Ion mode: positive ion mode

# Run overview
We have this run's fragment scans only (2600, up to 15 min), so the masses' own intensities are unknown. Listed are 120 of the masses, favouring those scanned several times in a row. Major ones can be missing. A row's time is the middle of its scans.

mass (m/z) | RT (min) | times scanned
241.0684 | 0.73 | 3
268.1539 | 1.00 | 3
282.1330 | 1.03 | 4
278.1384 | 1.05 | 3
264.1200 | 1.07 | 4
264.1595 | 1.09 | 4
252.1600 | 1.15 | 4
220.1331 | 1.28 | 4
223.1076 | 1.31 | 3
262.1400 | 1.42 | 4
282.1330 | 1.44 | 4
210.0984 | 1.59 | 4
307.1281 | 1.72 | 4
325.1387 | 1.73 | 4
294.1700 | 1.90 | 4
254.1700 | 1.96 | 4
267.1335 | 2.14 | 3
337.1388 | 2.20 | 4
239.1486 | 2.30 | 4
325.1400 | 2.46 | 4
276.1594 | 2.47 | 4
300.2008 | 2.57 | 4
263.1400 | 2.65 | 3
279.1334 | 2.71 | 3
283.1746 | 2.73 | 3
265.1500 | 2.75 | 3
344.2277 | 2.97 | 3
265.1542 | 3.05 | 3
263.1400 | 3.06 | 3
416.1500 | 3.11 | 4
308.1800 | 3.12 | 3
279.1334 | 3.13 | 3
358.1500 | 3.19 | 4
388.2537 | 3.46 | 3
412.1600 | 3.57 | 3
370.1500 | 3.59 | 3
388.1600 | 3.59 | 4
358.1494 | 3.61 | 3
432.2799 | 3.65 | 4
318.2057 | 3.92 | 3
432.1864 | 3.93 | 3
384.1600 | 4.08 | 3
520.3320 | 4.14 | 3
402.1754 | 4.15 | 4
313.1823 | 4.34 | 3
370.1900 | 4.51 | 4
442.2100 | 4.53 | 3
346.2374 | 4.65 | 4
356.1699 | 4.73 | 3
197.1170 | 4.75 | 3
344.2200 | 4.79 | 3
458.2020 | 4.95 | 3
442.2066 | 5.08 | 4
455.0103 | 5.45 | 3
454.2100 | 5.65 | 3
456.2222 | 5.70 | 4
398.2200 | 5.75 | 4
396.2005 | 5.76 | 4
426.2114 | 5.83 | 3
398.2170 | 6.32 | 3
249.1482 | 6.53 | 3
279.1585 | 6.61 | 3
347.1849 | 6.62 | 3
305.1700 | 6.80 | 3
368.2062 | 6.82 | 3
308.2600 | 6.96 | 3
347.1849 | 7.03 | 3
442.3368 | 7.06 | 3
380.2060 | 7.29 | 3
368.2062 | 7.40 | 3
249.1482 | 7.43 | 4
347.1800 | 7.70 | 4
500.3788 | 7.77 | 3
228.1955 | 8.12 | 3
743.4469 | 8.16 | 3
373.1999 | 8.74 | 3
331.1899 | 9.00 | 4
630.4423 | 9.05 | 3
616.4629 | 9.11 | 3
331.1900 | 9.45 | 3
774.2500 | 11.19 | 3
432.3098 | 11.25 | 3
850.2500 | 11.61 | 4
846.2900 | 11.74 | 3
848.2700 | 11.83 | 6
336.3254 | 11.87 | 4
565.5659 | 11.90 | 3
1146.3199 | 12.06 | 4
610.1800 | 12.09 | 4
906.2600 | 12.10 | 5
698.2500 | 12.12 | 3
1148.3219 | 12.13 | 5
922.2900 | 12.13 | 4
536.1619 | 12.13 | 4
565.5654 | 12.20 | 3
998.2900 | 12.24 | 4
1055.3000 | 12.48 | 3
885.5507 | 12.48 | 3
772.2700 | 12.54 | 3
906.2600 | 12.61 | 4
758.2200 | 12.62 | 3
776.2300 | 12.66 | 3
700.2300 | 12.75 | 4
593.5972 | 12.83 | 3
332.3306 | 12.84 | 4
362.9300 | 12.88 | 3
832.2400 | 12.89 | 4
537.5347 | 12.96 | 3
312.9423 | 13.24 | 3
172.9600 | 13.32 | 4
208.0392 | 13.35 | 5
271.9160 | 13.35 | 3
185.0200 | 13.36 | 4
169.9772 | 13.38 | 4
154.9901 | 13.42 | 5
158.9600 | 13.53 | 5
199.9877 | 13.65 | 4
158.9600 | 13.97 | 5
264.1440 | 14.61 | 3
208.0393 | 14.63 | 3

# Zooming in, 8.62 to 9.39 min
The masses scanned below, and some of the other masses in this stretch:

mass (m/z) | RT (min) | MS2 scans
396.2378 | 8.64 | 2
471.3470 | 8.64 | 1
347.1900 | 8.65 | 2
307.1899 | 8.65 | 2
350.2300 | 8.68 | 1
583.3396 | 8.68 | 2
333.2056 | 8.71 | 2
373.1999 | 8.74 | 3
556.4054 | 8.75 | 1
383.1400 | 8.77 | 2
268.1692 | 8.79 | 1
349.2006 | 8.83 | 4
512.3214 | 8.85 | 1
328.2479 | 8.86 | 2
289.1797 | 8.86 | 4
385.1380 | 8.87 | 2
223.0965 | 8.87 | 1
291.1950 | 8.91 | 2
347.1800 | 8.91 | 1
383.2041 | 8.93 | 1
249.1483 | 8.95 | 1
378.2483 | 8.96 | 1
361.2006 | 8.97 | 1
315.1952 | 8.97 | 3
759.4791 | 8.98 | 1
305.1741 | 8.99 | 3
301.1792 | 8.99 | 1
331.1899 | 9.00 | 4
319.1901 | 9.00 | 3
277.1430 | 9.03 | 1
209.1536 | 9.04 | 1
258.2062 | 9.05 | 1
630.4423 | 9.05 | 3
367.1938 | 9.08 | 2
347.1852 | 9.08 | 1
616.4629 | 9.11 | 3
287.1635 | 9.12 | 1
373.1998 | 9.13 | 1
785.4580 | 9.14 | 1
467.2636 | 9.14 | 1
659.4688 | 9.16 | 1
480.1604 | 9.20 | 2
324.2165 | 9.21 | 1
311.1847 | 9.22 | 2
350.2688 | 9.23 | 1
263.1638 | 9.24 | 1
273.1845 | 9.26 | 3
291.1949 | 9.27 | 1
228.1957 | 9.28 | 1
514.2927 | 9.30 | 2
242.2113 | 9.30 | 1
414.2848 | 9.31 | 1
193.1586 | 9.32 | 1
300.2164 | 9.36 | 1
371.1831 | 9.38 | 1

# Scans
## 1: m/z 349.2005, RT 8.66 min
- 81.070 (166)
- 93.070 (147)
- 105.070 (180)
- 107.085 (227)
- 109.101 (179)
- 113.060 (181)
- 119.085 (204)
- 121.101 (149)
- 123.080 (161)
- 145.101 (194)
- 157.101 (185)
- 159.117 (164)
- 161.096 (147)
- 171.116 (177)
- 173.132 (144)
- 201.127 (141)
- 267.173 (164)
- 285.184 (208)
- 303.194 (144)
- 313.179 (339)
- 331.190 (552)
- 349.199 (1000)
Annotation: Ion C20H29O5+, likely [M+H]+ of C20H28O5; structure open.
Annotated peaks: 81.070 = C6H9+; 93.070 = C7H9+; 105.070 = C8H9+; 107.085 = C8H11+; 109.101 = C8H13+; 113.060 = C6H9O2+; 119.085 = C9H11+; 121.101 = C9H13+; 123.080 = C8H11O+; 145.101 = C11H13+; 157.101 = C12H13+ (loss of C8H16O5); 159.117 = C12H15+ (loss of C8H14O5); 161.096 = C11H13O+ (loss of C9H16O4); 171.116 = C13H15+ (loss of C7H14O5); 173.132 = C13H17+ (loss of C7H12O5); 201.127 = C14H17O+ (loss of C6H12O4); 267.173 = C19H23O+; 285.184 = C19H25O2+ (loss of CH2O2 + H2O); 303.194 = C19H27O3+ (loss of CH2O2); 313.179 = C20H25O3+ (loss of 2 H2O); 331.190 = C20H27O4+ (loss of H2O); 349.199 = C20H29O5+ (precursor)

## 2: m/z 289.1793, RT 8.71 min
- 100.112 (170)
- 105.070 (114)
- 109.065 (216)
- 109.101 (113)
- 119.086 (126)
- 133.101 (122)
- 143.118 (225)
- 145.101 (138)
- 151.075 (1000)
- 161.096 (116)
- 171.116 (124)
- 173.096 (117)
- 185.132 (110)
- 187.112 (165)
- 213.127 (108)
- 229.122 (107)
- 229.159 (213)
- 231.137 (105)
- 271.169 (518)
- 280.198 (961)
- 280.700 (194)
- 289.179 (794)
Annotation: Ion formula C18H25O3+; adduct and structure open.
Annotated peaks: 105.070 = C8H9+ (loss of C10H16O3); 109.065 = C7H9O+ (loss of C11H16O2); 109.101 = C8H13+ (loss of C10H12O3); 119.086 = C9H11+ (loss of C9H14O3); 133.101 = C10H13+ (loss of C8H12O3); 145.101 = C11H13+ (loss of C7H12O3); 151.075 = C9H11O2+ (loss of C9H14O); 161.096 = C11H13O+ (loss of C7H12O2); 171.116 = C13H15+ (loss of C5H10O3); 173.096 = C12H13O+ (loss of C6H12O2); 185.132 = C14H17+ (loss of C4H8O3); 187.112 = C13H15O+ (loss of C5H10O2); 213.127 = C15H17O+ (loss of C3H8O2); 229.122 = C15H17O2+ (loss of C3H8O); 229.159 = C16H21O+ (loss of C2H4O2); 231.137 = C15H19O2+ (loss of C3H6O); 271.169 = C18H23O2+ (loss of H2O); 289.179 = C18H25O3+ (precursor)

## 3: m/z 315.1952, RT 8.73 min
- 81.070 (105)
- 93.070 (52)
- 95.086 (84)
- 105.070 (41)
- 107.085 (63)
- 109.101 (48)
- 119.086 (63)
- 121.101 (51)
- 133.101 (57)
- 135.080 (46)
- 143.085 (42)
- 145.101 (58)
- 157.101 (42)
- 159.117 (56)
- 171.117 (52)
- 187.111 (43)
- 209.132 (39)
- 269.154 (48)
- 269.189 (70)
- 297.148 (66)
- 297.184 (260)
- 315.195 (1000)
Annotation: Ion formula C20H27O3+; adduct and structure open.
Annotated peaks: 81.070 = C6H9+; 93.070 = C7H9+; 95.086 = C7H11+; 105.070 = C8H9+; 107.085 = C8H11+; 109.101 = C8H13+; 119.086 = C9H11+ (loss of C11H16O3); 121.101 = C9H13+ (loss of C11H14O3); 133.101 = C10H13+ (loss of C10H14O3); 135.080 = C9H11O+ (loss of C11H16O2); 143.085 = C11H11+ (loss of C9H16O3); 145.101 = C11H13+ (loss of C9H14O3); 157.101 = C12H13+ (loss of C8H14O3); 159.117 = C12H15+ (loss of C8H12O3); 171.117 = C13H15+ (loss of C7H12O3); 187.111 = C13H15O+ (loss of C7H12O2); 209.132 = C16H17+ (loss of C4H10O3); 269.154 = C18H21O2+ (loss of C2H6O); 269.189 = C19H25O+ (loss of CH2O2); 297.184 = C20H25O2+ (loss of H2O); 315.195 = C20H27O3+ (precursor)

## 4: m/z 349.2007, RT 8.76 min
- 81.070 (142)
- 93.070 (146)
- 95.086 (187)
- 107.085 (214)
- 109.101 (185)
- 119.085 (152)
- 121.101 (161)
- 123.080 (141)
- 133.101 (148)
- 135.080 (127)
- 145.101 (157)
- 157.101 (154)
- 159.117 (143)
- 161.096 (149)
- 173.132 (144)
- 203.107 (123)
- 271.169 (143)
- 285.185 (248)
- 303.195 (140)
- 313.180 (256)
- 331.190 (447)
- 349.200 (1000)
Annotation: Ion formula C20H29O5+; adduct and structure open.
Annotated peaks: 81.070 = C6H9+; 93.070 = C7H9+; 95.086 = C7H11+; 107.085 = C8H11+; 109.101 = C8H13+; 119.085 = C9H11+; 121.101 = C9H13+; 123.080 = C8H11O+; 133.101 = C10H13+; 135.080 = C9H11O+; 145.101 = C11H13+; 157.101 = C12H13+ (loss of C8H16O5); 159.117 = C12H15+ (loss of C8H14O5); 161.096 = C11H13O+ (loss of C9H16O4); 173.132 = C13H17+ (loss of C7H12O5); 203.107 = C13H15O2+ (loss of C7H14O3); 271.169 = C18H23O2+ (loss of C2H6O3); 285.185 = C19H25O2+ (loss of CH2O2 + H2O); 303.195 = C19H27O3+ (loss of CH2O2); 313.180 = C20H25O3+ (loss of 2 H2O); 331.190 = C20H27O4+ (loss of H2O); 349.200 = C20H29O5+ (precursor)

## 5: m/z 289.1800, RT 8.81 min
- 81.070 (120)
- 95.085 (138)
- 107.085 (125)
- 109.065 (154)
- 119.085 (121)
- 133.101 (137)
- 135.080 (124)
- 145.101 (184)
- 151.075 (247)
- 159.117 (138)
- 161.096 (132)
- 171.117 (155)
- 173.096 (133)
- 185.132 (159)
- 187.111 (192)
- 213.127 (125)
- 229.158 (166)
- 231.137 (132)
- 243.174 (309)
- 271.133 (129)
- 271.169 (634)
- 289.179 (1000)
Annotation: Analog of 3,8,12,16-tetramethyl-7,18-dioxatricyclo[13.3.0.06,8]octadeca-2,11,15-trien-17-one (CC1=CCCC2(C)OC2CCC(C)=CC2OC(=O)C(C)=C2CC1); mass difference -28.0313, -C2H4. Likely C18H24O3, observed as [M+H]+. Treat the relationship as a lead only.
Annotated peaks: 81.070 = C6H9+; 95.085 = C7H11+ (loss of C11H14O3); 107.085 = C8H11+ (loss of C10H14O3); 119.085 = C9H11+ (loss of C9H14O3); 133.101 = C10H13+ (loss of C8H12O3); 135.080 = C9H11O+ (loss of C9H14O2); 145.101 = C11H13+ (loss of C7H12O3); 159.117 = C12H15+ (loss of C6H10O3); 161.096 = C11H13O+ (loss of C7H12O2); 171.117 = C13H15+ (loss of C5H10O3); 173.096 = C12H13O+ (loss of C6H12O2); 185.132 = C14H17+ (loss of C4H8O3); 213.127 = C15H17O+ (loss of C3H8O2); 229.158 = C16H21O+ (loss of C2H4O2); 243.174 = C17H23O+ (loss of CH2O2); 271.169 = C18H23O2+ (loss of H2O); 289.179 = C18H25O3+ (precursor)

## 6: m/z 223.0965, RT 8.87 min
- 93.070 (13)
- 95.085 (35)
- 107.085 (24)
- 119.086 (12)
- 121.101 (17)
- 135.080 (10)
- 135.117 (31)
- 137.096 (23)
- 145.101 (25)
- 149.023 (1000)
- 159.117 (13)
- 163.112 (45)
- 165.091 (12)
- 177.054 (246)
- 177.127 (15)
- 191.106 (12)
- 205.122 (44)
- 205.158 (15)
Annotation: Ion formula C12H15O4+; adduct and structure open.
Annotated peaks: 149.023 = C8H5O3+ (loss of C4H10O); 177.054 = C10H9O3+ (loss of C2H6O)

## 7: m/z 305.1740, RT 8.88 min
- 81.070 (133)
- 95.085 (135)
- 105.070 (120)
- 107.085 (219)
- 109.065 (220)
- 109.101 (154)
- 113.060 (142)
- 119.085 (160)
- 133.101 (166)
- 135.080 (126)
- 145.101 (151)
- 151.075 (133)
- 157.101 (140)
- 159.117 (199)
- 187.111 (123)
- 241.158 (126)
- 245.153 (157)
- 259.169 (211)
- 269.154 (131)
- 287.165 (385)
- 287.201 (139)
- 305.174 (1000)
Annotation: Level 3: related to the [M+H]+ ion of parthenolide, C=C1C(=O)OC2C1CCC(C)=CCCC1(C)OC21, with +C3H4O (+56.0262 Da). Likely C18H24O4, observed as [M+H]+. The formula is firmer than the structure.
Annotated peaks: 81.070 = C6H9+; 95.085 = C7H11+; 105.070 = C8H9+; 107.085 = C8H11+ (loss of C10H14O4); 109.065 = C7H9O+ (loss of C11H16O3); 109.101 = C8H13+ (loss of C10H12O4); 119.085 = C9H11+ (loss of C9H14O4); 133.101 = C10H13+ (loss of C8H12O4); 135.080 = C9H11O+ (loss of C9H14O3); 145.101 = C11H13+ (loss of C7H12O4); 151.075 = C9H11O2+ (loss of C9H14O2); 157.101 = C12H13+ (loss of C6H12O4); 159.117 = C12H15+ (loss of C6H10O4); 187.111 = C13H15O+ (loss of C5H10O3); 241.158 = C17H21O+ (loss of CH2O2 + H2O); 245.153 = C16H21O2+ (loss of C2H4O2); 259.169 = C17H23O2+ (loss of CH2O2); 269.154 = C18H21O2+ (loss of 2 H2O); 287.165 = C18H23O3+ (loss of H2O); 305.174 = C18H25O4+ (precursor)

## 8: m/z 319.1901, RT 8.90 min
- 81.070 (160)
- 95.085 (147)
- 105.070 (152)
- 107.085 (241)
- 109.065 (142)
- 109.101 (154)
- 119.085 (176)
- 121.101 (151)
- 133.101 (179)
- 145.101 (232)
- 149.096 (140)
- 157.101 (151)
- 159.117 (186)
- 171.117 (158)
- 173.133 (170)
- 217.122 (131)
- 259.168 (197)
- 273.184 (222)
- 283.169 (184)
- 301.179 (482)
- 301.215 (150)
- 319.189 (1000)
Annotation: Ion formula C19H27O4+; adduct and structure open.
Annotated peaks: 81.070 = C6H9+; 95.085 = C7H11+; 105.070 = C8H9+; 107.085 = C8H11+; 109.065 = C7H9O+; 109.101 = C8H13+; 119.085 = C9H11+; 121.101 = C9H13+ (loss of C10H14O4); 133.101 = C10H13+ (loss of C9H14O4); 145.101 = C11H13+ (loss of C8H14O4); 149.096 = C10H13O+ (loss of C9H14O3); 157.101 = C12H13+ (loss of C7H14O4); 159.117 = C12H15+ (loss of C7H12O4); 171.117 = C13H15+ (loss of C6H12O4); 173.133 = C13H17+ (loss of C6H10O4); 217.122 = C14H17O2+ (loss of C5H10O2); 259.168 = C17H23O2+ (loss of C2H4O2); 273.184 = C18H25O2+ (loss of CH2O2); 283.169 = C19H23O2+ (loss of 2 H2O); 301.179 = C19H25O3+ (loss of H2O); 319.189 = C19H27O4+ (precursor)

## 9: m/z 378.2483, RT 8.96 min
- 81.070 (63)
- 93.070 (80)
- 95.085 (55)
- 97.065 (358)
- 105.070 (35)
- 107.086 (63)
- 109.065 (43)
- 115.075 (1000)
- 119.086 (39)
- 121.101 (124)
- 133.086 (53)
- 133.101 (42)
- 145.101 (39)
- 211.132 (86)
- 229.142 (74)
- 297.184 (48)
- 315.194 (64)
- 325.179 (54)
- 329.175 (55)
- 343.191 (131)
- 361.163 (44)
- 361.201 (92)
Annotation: Ion C18H36NO7+, likely [M+NH4]+ of C18H32O7; structure open.
Annotated peaks: 81.070 = C6H9+; 93.070 = C7H9+; 95.085 = C7H11+; 97.065 = C6H9O+; 107.086 = C8H11+; 109.065 = C7H9O+; 115.075 = C6H11O2+; 121.101 = C9H13+; 133.086 = C6H13O3+; 133.101 = C10H13+

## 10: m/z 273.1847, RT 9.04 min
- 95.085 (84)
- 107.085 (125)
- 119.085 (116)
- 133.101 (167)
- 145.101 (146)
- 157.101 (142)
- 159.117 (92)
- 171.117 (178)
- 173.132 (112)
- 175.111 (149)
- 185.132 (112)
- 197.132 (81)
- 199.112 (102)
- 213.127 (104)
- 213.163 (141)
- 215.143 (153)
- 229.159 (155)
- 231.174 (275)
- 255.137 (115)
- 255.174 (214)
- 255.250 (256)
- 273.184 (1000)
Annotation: Ion formula C18H25O2+; adduct and structure open.
Annotated peaks: 95.085 = C7H11+ (loss of C11H14O2); 107.085 = C8H11+ (loss of C10H14O2); 119.085 = C9H11+ (loss of C9H14O2); 133.101 = C10H13+ (loss of C8H12O2); 145.101 = C11H13+ (loss of C7H12O2); 157.101 = C12H13+ (loss of C6H12O2); 159.117 = C12H15+ (loss of C6H10O2); 171.117 = C13H15+ (loss of C5H10O2); 173.132 = C13H17+ (loss of C5H8O2); 175.111 = C12H15O+ (loss of C6H10O); 185.132 = C14H17+ (loss of C4H8O2); 197.132 = C15H17+ (loss of C3H8O2); 199.112 = C14H15O+ (loss of C4H10O); 213.127 = C15H17O+ (loss of C3H8O); 213.163 = C16H21+ (loss of C2H4O2); 215.143 = C15H19O+ (loss of C3H6O); 229.159 = C16H21O+ (loss of C2H4O); 231.174 = C16H23O+ (loss of C2H2O); 255.174 = C18H23O+ (loss of H2O); 273.184 = C18H25O2+ (precursor)

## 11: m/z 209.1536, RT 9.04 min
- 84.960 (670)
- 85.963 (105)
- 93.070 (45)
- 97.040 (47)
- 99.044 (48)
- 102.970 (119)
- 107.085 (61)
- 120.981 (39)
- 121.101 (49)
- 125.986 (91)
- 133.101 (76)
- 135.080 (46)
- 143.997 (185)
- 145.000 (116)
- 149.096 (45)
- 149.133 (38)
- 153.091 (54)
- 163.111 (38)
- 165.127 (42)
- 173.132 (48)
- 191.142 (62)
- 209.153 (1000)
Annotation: Ion formula C13H21O2+; adduct and structure open. This scan alone may not settle the call. Much of the strong signal is not assigned to this ion.

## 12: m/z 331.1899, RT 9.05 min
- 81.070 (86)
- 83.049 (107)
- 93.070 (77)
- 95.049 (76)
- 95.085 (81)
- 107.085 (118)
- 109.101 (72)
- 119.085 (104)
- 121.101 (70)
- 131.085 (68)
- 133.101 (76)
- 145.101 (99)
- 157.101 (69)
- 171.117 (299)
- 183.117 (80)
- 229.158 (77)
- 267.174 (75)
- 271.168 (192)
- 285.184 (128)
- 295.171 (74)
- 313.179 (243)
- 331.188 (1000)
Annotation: Ion formula C20H27O4+; adduct and structure open.
Annotated peaks: 81.070 = C6H9+; 83.049 = C5H7O+; 93.070 = C7H9+; 95.049 = C6H7O+; 95.085 = C7H11+; 107.085 = C8H11+; 109.101 = C8H13+; 119.085 = C9H11+; 121.101 = C9H13+; 131.085 = C10H11+; 133.101 = C10H13+ (loss of C10H14O4); 145.101 = C11H13+ (loss of C9H14O4); 157.101 = C12H13+ (loss of C8H14O4); 171.117 = C13H15+ (loss of C7H12O4); 183.117 = C14H15+ (loss of C6H12O4); 229.158 = C16H21O+ (loss of C4H6O3); 267.174 = C19H23O+ (loss of CH2O2 + H2O); 271.168 = C18H23O2+ (loss of C2H4O2); 285.184 = C19H25O2+ (loss of CH2O2); 313.179 = C20H25O3+ (loss of H2O); 331.188 = C20H27O4+ (precursor)

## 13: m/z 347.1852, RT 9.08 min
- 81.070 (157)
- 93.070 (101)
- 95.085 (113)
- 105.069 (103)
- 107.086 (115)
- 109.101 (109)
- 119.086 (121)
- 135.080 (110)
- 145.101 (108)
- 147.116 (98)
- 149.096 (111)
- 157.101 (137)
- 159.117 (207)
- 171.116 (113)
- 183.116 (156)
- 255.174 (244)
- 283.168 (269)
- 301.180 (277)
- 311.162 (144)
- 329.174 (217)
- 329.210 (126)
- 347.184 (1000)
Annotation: Ion formula C20H27O5+; adduct and structure open.
Annotated peaks: 81.070 = C6H9+; 93.070 = C7H9+; 95.085 = C7H11+; 105.069 = C8H9+; 107.086 = C8H11+; 109.101 = C8H13+; 119.086 = C9H11+; 135.080 = C9H11O+; 145.101 = C11H13+; 147.116 = C11H15+; 149.096 = C10H13O+ (loss of C10H14O4); 157.101 = C12H13+ (loss of C8H14O5); 159.117 = C12H15+ (loss of C8H12O5); 171.116 = C13H15+ (loss of C7H12O5); 183.116 = C14H15+ (loss of C6H12O5); 255.174 = C18H23O+ (loss of C2H4O4); 283.168 = C19H23O2+ (loss of CH2O2 + H2O); 301.180 = C19H25O3+ (loss of CH2O2); 329.174 = C20H25O4+ (loss of H2O); 347.184 = C20H27O5+ (precursor)

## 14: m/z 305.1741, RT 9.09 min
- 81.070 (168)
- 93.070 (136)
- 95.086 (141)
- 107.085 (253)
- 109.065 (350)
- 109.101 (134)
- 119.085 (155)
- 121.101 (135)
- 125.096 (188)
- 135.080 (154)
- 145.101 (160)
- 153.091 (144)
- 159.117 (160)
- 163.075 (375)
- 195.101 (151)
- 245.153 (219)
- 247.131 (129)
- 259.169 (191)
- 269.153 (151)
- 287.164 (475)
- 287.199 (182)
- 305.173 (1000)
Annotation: Ion formula C18H25O4+; adduct and structure open.
Annotated peaks: 81.070 = C6H9+; 93.070 = C7H9+; 95.086 = C7H11+; 107.085 = C8H11+ (loss of C10H14O4); 109.065 = C7H9O+ (loss of C11H16O3); 109.101 = C8H13+ (loss of C10H12O4); 119.085 = C9H11+ (loss of C9H14O4); 121.101 = C9H13+ (loss of C9H12O4); 125.096 = C8H13O+ (loss of C10H12O3); 135.080 = C9H11O+ (loss of C9H14O3); 145.101 = C11H13+ (loss of C7H12O4); 153.091 = C9H13O2+ (loss of C9H12O2); 159.117 = C12H15+ (loss of C6H10O4); 163.075 = C10H11O2+ (loss of C8H14O2); 195.101 = C11H15O3+ (loss of C7H10O); 245.153 = C16H21O2+ (loss of C2H4O2); 259.169 = C17H23O2+ (loss of CH2O2); 269.153 = C18H21O2+ (loss of 2 H2O); 287.164 = C18H23O3+ (loss of H2O); 305.173 = C18H25O4+ (precursor)

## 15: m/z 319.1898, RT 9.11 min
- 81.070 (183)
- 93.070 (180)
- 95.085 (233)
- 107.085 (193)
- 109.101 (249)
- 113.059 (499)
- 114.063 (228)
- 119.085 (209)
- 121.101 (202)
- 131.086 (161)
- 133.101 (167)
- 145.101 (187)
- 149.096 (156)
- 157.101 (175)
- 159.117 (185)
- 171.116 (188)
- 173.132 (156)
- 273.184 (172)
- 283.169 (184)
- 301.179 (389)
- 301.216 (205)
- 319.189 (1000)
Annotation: Ion formula C19H27O4+; adduct and structure open.
Annotated peaks: 81.070 = C6H9+; 93.070 = C7H9+; 95.085 = C7H11+; 107.085 = C8H11+; 109.101 = C8H13+; 113.059 = C6H9O2+; 119.085 = C9H11+; 121.101 = C9H13+ (loss of C10H14O4); 131.086 = C10H11+ (loss of C9H16O4); 133.101 = C10H13+ (loss of C9H14O4); 145.101 = C11H13+ (loss of C8H14O4); 149.096 = C10H13O+ (loss of C9H14O3); 157.101 = C12H13+ (loss of C7H14O4); 159.117 = C12H15+ (loss of C7H12O4); 171.116 = C13H15+ (loss of C6H12O4); 173.132 = C13H17+ (loss of C6H10O4); 273.184 = C18H25O2+ (loss of CH2O2); 283.169 = C19H23O2+ (loss of 2 H2O); 301.179 = C19H25O3+ (loss of H2O); 319.189 = C19H27O4+ (precursor)

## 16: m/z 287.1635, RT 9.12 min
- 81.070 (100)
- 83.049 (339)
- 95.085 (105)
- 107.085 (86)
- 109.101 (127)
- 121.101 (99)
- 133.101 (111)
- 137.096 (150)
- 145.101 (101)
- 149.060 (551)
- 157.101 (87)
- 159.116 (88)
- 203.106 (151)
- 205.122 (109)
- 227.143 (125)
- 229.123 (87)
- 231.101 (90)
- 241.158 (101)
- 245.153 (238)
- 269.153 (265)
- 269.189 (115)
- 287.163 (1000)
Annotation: Ion formula C18H23O3+; adduct and structure open.
Annotated peaks: 81.070 = C6H9+; 83.049 = C5H7O+; 95.085 = C7H11+ (loss of C11H12O3); 107.085 = C8H11+ (loss of C10H12O3); 109.101 = C8H13+ (loss of C10H10O3); 121.101 = C9H13+ (loss of C9H10O3); 133.101 = C10H13+ (loss of C8H10O3); 137.096 = C9H13O+ (loss of C9H10O2); 145.101 = C11H13+ (loss of C7H10O3); 149.060 = C9H9O2+ (loss of C9H14O); 157.101 = C12H13+ (loss of C6H10O3); 159.116 = C12H15+ (loss of C6H8O3); 203.106 = C13H15O2+ (loss of C5H8O); 205.122 = C13H17O2+ (loss of C5H6O); 227.143 = C16H19O+ (loss of C2H4O2); 229.123 = C15H17O2+ (loss of C3H6O); 231.101 = C14H15O3+ (loss of C4H8); 241.158 = C17H21O+ (loss of CH2O2); 245.153 = C16H21O2+ (loss of C2H2O); 269.153 = C18H21O2+ (loss of H2O); 287.163 = C18H23O3+ (precursor)

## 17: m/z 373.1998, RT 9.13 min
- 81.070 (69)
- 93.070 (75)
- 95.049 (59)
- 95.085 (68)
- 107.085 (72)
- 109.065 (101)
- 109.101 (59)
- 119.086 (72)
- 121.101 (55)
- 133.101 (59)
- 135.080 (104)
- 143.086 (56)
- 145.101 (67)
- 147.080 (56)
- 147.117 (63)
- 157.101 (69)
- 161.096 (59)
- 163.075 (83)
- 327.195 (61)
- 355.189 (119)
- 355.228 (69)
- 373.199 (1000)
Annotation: Tentative composition C22H29O5+.
Annotated peaks: 81.070 = C6H9+; 93.070 = C7H9+; 95.049 = C6H7O+; 95.085 = C7H11+; 107.085 = C8H11+; 109.065 = C7H9O+; 109.101 = C8H13+; 119.086 = C9H11+; 121.101 = C9H13+; 133.101 = C10H13+; 135.080 = C9H11O+; 143.086 = C11H11+; 145.101 = C11H13+; 147.080 = C10H11O+; 147.117 = C11H15+; 157.101 = C12H13+; 161.096 = C11H13O+; 163.075 = C10H11O2+; 327.195 = C21H27O3+ (loss of CH2O2); 355.189 = C22H27O4+ (loss of H2O); 373.199 = C22H29O5+ (precursor)

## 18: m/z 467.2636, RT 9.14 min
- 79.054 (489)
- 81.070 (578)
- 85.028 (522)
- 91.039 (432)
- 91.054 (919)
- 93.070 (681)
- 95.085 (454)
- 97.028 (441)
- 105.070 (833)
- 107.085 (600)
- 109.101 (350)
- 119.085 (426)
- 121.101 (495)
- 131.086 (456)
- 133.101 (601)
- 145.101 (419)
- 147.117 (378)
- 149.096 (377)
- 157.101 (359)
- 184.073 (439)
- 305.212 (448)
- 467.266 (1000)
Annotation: Ion C25H39O8+; neutral C25H38O8, RDBE 7; structure open.
Annotated peaks: 79.054 = C6H7+; 81.070 = C6H9+; 85.028 = C4H5O2+; 91.039 = C3H7O3+; 91.054 = C7H7+; 93.070 = C7H9+; 95.085 = C7H11+; 97.028 = C5H5O2+; 105.070 = C8H9+; 107.085 = C8H11+; 109.101 = C8H13+; 119.085 = C9H11+; 121.101 = C9H13+; 131.086 = C10H11+; 133.101 = C10H13+; 145.101 = C11H13+; 147.117 = C11H15+; 149.096 = C10H13O+; 157.101 = C12H13+; 467.266 = C25H39O8+ (precursor)

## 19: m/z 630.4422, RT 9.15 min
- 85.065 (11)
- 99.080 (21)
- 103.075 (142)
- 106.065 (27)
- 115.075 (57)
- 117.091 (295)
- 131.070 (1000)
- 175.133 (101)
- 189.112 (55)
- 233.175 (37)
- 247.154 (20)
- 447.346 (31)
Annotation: Ion C30H64NO12+, likely [M+NH4]+ of C30H60O12; structure open.
Candidates for C30H60O12 [M+NH4]+, with the chance of each: CC(O)COC(C)COC(C)COC(C)COC(C)COC(C)COC(C)COC(C)COC(C)COC(C)C(=O)O (in silico): 0.09; CC(O)COC(C)COC(C)COC(C)COC(C)COC(C)COC(C)COC(C)COC(C)COCCC(=O)O: 0.06; something else: 0.85
Annotated peaks: 103.075 = C5H11O2+; 115.075 = C6H11O2+; 117.091 = C6H13O2+; 131.070 = C6H11O3+; 175.133 = C9H19O3+; 189.112 = C9H17O4+

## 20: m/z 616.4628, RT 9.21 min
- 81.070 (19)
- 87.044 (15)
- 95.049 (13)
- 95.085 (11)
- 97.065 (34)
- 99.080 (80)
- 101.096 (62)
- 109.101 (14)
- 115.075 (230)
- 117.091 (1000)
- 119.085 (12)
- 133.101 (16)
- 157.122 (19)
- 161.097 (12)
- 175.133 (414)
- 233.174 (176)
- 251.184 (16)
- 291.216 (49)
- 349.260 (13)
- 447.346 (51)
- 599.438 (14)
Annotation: PPG (10), CC(O)COC(C)COC(C)COC(C)COC(C)COC(C)COC(C)COC(C)COC(C)COC(C)CO or a close isomer (C30H62O11, [M+NH4]+). Class: Organooxygen compounds.
Candidates for C30H62O11 [M+NH4]+, with the chance of each: PPG (10), CC(O)COC(C)COC(C)COC(C)COC(C)COC(C)COC(C)COC(C)COC(C)COC(C)CO: 0.48; CC(O)COC(C)COC(C)COC(C)COC(C)COCC(C)OCC(C)OCC(C)OCC(C)OCC(C)O: 0.10; something else: 0.42
Annotated peaks: 99.080 = C6H11O+; 101.096 = C6H13O+; 115.075 = C6H11O2+; 117.091 = C6H13O2+; 175.133 = C9H19O3+; 233.174 = C12H25O4+; 291.216 = C15H31O5+

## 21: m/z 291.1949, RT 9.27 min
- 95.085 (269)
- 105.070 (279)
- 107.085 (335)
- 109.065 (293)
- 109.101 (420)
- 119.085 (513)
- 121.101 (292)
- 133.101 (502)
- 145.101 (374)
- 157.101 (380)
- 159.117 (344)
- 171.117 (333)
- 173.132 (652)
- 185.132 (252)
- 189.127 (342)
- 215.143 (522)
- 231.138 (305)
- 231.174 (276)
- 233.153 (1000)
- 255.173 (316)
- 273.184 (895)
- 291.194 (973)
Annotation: Ion formula C18H27O3+; adduct and structure open.
Annotated peaks: 95.085 = C7H11+ (loss of C11H16O3); 105.070 = C8H9+ (loss of C10H18O3); 107.085 = C8H11+ (loss of C10H16O3); 109.065 = C7H9O+ (loss of C11H18O2); 109.101 = C8H13+ (loss of C10H14O3); 119.085 = C9H11+ (loss of C9H16O3); 121.101 = C9H13+ (loss of C9H14O3); 133.101 = C10H13+ (loss of C8H14O3); 145.101 = C11H13+ (loss of C7H14O3); 157.101 = C12H13+ (loss of C6H14O3); 159.117 = C12H15+ (loss of C6H12O3); 171.117 = C13H15+ (loss of C5H12O3); 173.132 = C13H17+ (loss of C5H10O3); 185.132 = C14H17+ (loss of C4H10O3); 189.127 = C13H17O+ (loss of C5H10O2); 215.143 = C15H19O+ (loss of C3H8O2); 231.138 = C15H19O2+ (loss of C3H8O); 231.174 = C16H23O+ (loss of C2H4O2); 233.153 = C15H21O2+ (loss of C3H6O); 255.173 = C18H23O+ (loss of 2 H2O); 273.184 = C18H25O2+ (loss of H2O); 291.194 = C18H27O3+ (precursor)

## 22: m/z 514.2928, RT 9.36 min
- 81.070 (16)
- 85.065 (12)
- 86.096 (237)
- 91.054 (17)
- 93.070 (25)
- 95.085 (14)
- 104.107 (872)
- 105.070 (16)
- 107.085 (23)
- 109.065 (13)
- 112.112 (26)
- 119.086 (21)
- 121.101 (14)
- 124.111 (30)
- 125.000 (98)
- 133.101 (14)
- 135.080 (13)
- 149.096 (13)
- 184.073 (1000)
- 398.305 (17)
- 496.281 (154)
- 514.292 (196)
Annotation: LPC 18:5, C26H44NO7P, [M+H]+; lysophosphatidylcholine by its class-specific fragments.
Annotated peaks: 86.096 = C5H12N+; 104.107 = C5H14NO+; 125.000 = C2H6O4P+; 184.073 = C5H15NO4P+; 496.281 = C26H43NO6P+ (loss of H2O); 514.292 = C26H45NO7P+ (precursor)

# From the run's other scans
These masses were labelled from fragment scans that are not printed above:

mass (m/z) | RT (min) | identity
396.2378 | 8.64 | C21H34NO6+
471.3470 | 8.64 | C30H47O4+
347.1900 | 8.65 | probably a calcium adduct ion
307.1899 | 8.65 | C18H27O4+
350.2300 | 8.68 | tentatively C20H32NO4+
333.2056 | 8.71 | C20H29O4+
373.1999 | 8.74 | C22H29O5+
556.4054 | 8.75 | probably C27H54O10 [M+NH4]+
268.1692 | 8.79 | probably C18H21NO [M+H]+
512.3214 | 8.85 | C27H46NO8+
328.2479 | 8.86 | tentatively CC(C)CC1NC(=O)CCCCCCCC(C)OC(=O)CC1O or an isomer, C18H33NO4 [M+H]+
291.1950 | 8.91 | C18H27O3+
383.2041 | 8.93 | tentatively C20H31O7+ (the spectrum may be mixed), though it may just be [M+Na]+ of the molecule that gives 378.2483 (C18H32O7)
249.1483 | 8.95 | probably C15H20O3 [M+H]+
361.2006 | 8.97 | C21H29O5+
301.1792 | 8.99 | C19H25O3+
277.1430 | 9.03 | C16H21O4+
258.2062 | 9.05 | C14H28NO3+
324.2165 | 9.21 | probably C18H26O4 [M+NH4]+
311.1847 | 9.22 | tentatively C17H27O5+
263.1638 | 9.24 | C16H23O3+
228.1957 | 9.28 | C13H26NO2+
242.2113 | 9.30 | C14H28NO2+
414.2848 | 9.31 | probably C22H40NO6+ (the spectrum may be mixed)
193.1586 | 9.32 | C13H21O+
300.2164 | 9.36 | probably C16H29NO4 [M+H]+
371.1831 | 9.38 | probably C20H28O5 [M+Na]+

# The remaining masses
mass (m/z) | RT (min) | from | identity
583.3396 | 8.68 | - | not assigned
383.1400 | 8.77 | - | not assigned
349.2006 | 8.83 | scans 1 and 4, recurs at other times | probably C20H28O5 [M+H]+ (perhaps background, or a peak's tail)
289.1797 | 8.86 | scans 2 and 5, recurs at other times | probably C18H24O3 [M+H]+ (perhaps background, or a peak's tail)
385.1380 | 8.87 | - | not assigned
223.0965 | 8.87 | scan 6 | C12H15O4+
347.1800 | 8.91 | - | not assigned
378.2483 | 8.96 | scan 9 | probably C18H32O7 [M+NH4]+
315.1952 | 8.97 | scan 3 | C20H27O3+
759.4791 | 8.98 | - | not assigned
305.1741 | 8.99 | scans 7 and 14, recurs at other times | probably C18H24O4 [M+H]+ (perhaps background, or a peak's tail)
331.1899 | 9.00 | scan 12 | C20H27O4+
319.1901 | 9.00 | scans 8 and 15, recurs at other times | C19H27O4+ (perhaps background, or a peak's tail)
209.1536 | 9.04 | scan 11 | probably C13H21O2+ (the spectrum may be mixed)
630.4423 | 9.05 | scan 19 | probably C30H60O12 [M+NH4]+
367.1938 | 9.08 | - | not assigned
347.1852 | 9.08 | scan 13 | C20H27O5+
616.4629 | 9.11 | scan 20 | PPG (10) or an isomer, C30H62O11 [M+NH4]+, usually a lab contaminant
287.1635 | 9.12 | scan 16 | C18H23O3+
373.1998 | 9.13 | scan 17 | tentatively C22H29O5+
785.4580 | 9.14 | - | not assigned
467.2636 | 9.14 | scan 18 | C25H39O8+
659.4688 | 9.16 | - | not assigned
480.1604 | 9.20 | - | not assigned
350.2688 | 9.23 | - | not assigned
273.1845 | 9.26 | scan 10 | C18H25O2+
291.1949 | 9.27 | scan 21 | C18H27O3+
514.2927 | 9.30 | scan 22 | LPC 18:5, C26H44NO7P [M+H]+